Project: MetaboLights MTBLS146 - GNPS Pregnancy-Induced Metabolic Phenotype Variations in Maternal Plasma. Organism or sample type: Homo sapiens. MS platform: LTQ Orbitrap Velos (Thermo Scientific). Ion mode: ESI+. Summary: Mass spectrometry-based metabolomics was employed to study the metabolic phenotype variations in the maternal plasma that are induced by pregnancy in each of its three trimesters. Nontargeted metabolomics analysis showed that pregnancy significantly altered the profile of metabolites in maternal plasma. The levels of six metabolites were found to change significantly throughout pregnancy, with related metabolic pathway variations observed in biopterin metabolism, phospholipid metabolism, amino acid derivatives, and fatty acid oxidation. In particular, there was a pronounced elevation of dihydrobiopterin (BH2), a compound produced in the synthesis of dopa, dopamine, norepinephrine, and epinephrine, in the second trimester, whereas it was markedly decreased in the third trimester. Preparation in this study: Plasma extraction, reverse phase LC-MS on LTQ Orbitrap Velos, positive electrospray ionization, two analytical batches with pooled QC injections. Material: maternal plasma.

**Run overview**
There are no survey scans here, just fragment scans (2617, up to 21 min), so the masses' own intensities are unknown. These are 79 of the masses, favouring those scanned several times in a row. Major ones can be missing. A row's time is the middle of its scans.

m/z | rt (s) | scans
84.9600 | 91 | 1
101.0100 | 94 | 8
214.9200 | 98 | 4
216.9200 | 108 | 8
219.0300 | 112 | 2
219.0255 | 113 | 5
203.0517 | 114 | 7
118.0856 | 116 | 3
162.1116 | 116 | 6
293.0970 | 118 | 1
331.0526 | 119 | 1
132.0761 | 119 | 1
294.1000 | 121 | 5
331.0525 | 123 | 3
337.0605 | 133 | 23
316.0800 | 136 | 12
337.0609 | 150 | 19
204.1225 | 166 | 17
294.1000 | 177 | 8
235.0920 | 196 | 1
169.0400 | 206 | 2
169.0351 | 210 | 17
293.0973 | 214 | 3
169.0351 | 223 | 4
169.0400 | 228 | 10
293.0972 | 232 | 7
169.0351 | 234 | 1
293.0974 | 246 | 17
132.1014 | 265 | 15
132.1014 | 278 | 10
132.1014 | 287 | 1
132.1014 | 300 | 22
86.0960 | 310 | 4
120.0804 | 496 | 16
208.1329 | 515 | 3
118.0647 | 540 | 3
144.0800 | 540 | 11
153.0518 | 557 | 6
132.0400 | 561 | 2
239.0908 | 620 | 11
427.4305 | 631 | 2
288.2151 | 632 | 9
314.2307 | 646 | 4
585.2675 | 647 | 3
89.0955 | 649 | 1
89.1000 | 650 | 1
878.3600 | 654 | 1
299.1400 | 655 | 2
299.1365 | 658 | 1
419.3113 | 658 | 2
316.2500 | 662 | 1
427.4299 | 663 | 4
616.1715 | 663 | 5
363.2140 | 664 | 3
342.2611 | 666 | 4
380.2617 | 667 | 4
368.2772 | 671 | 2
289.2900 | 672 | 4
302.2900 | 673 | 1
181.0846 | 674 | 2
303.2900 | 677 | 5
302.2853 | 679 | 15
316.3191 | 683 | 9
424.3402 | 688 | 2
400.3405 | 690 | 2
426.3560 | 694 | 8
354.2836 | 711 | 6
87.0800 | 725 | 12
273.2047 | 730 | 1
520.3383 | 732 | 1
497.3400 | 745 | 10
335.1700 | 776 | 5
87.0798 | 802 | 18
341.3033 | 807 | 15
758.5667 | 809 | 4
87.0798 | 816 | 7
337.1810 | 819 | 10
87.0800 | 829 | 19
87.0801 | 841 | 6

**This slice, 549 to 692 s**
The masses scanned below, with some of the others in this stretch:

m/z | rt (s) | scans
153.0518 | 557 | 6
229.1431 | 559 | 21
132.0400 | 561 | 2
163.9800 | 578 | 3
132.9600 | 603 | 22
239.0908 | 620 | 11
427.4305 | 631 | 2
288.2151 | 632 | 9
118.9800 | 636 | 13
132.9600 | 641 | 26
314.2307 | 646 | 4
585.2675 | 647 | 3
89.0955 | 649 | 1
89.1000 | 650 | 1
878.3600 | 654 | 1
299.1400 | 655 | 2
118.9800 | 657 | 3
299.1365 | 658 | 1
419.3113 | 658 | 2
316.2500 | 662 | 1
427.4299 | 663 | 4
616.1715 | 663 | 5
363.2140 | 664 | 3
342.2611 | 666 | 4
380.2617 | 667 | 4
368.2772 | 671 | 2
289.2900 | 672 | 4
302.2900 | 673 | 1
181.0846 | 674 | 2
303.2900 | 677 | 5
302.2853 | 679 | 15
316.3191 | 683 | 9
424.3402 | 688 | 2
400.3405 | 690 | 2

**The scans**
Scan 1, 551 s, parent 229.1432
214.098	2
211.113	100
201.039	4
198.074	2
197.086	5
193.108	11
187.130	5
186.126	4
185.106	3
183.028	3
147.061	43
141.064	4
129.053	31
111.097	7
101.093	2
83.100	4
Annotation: Composition C12H21O4+; not identified further. A better scan would help confirm this. Much of the strong signal is not assigned to this ion.

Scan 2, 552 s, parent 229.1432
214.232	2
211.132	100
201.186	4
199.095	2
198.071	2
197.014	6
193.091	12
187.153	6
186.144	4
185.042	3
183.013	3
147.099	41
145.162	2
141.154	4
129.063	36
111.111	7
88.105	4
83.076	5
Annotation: C12H21O4+; most likely C12H20O4 as [M+H]+. No structure assigned. A better scan would help confirm this.
Peak assignments: 211.132 C12H19O3+ (H2O lost)

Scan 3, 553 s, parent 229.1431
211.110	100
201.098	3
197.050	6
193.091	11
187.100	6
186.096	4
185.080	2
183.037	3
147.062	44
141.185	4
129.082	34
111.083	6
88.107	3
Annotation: Best ion formula, uncertain: C12H21O4+. A better scan would help confirm this. Much of the strong signal is not assigned to this ion.

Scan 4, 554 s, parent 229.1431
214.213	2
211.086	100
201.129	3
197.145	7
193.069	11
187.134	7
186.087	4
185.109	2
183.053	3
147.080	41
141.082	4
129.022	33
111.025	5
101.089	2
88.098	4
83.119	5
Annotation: Best ion formula, uncertain: C12H21O4+. A better scan would help confirm this. Much of the strong signal is not assigned to this ion.

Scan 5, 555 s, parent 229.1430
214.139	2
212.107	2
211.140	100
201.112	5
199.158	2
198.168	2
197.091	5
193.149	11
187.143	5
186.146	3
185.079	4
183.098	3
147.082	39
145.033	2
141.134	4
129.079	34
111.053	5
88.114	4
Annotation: Composition C12H21O4+; not identified further. A better scan would help confirm this. Much of the strong signal is not assigned to this ion.

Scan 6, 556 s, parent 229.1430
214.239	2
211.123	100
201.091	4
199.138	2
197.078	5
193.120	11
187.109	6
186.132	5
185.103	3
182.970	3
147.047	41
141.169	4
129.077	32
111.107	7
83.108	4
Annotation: Composition C12H21O4+; not identified further. A better scan would help confirm this. Much of the strong signal is not assigned to this ion.

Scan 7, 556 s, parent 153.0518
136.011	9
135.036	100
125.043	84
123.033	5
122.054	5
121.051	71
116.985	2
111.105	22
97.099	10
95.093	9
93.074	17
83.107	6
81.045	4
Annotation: Best ion formula, uncertain: C4H5N6O+. Much of the strong signal is not assigned to this ion.

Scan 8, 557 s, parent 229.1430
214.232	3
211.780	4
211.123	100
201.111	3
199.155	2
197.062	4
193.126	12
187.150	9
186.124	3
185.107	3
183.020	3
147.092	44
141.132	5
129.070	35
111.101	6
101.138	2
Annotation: Best ion formula, uncertain: C12H21O4+. A better scan would help confirm this. Much of the strong signal is not assigned to this ion.

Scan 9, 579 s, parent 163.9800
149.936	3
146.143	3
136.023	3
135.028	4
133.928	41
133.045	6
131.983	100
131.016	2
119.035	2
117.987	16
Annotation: Likely inorganic or metal-containing ion. A better scan would help confirm this.

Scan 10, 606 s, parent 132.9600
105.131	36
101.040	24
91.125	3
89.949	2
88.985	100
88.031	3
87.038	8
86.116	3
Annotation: Likely inorganic or metal-containing ion. A better scan would help confirm this.

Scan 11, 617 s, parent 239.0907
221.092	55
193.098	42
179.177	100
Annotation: Composition C12H15O5+; not identified further. A better scan would help confirm this. Much of the strong signal is not assigned to this ion.

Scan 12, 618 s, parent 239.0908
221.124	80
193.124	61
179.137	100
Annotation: Best ion formula, uncertain: C12H15O5+. A better scan would help confirm this. Much of the strong signal is not assigned to this ion.

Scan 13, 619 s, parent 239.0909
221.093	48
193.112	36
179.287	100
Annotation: Best ion formula, uncertain: C12H15O5+. A better scan would help confirm this. Much of the strong signal is not assigned to this ion.

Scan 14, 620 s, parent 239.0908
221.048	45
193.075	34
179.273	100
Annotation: Composition C12H15O5+; not identified further. A better scan would help confirm this. Much of the strong signal is not assigned to this ion.

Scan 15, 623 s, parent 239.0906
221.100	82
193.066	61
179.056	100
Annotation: Best ion formula, uncertain: C12H15O5+. A better scan would help confirm this. Much of the strong signal is not assigned to this ion.

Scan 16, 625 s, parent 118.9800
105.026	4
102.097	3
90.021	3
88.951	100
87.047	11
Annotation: Likely inorganic or metal-containing ion. A better scan would help confirm this.

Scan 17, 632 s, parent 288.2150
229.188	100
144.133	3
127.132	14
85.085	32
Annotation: Best ion formula, uncertain: C15H30NO4+. A better scan would help confirm this. Much of the strong signal is not assigned to this ion.

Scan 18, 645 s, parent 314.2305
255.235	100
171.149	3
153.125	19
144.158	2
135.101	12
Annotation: Best ion formula, uncertain: C17H32NO4+. A better scan would help confirm this. Much of the strong signal is not assigned to this ion.

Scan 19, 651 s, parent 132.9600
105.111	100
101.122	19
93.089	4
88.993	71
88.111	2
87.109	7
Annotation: Likely inorganic or metal-containing ion. A better scan would help confirm this.

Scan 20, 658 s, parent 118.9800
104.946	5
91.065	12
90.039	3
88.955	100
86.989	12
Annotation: Likely inorganic or metal-containing ion. A better scan would help confirm this.

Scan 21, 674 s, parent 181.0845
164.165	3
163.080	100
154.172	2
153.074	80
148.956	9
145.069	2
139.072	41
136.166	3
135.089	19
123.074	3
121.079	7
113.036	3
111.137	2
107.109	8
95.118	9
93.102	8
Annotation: Best ion formula, uncertain: C10H13O3+. A better scan would help confirm this. Much of the strong signal is not assigned to this ion.

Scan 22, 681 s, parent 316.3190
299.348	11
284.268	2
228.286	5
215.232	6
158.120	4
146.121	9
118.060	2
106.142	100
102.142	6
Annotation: Best ion formula, uncertain: C19H42NO2+. A better scan would help confirm this. Much of the strong signal is not assigned to this ion.

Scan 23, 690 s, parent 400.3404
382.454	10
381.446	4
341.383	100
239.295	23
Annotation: Best ion formula, uncertain: C23H46NO4+. A better scan would help confirm this. Much of the strong signal is not assigned to this ion.

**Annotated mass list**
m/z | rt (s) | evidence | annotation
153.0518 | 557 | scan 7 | tentatively C4H5N6O+ (the spectrum may be mixed)
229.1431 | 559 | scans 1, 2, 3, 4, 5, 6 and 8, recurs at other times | probably C12H20O4 [M+H]+ (perhaps background, or a peak's tail)
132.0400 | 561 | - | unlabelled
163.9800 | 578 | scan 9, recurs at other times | probably an inorganic or metal-containing ion (perhaps background, or a peak's tail)
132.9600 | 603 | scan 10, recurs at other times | probably an inorganic or metal-containing ion (perhaps background, or a peak's tail)
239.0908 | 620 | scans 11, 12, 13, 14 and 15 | probably C12H15O5+ (the spectrum may be mixed)
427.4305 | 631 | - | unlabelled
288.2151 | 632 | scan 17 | tentatively C15H30NO4+ (the spectrum may be mixed)
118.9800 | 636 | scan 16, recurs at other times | probably an inorganic or metal-containing ion (perhaps background, or a peak's tail)
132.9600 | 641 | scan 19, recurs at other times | probably an inorganic or metal-containing ion (perhaps background, or a peak's tail)
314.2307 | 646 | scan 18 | tentatively C17H32NO4+ (the spectrum may be mixed)
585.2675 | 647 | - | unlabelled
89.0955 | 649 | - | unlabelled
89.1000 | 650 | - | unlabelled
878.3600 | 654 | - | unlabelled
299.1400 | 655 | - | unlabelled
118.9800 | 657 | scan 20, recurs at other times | probably an inorganic or metal-containing ion (perhaps background, or a peak's tail)
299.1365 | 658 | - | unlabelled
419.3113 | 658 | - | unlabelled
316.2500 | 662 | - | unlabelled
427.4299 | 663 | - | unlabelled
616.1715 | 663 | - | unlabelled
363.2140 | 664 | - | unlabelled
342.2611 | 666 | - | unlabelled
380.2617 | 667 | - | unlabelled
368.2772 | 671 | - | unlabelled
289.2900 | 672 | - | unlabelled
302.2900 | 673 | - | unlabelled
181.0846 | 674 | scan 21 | tentatively C10H13O3+ (the spectrum may be mixed)
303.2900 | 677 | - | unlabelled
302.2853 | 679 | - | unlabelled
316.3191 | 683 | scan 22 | tentatively C19H42NO2+ (the spectrum may be mixed)
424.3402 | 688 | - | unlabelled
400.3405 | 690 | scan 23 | tentatively C23H46NO4+ (the spectrum may be mixed)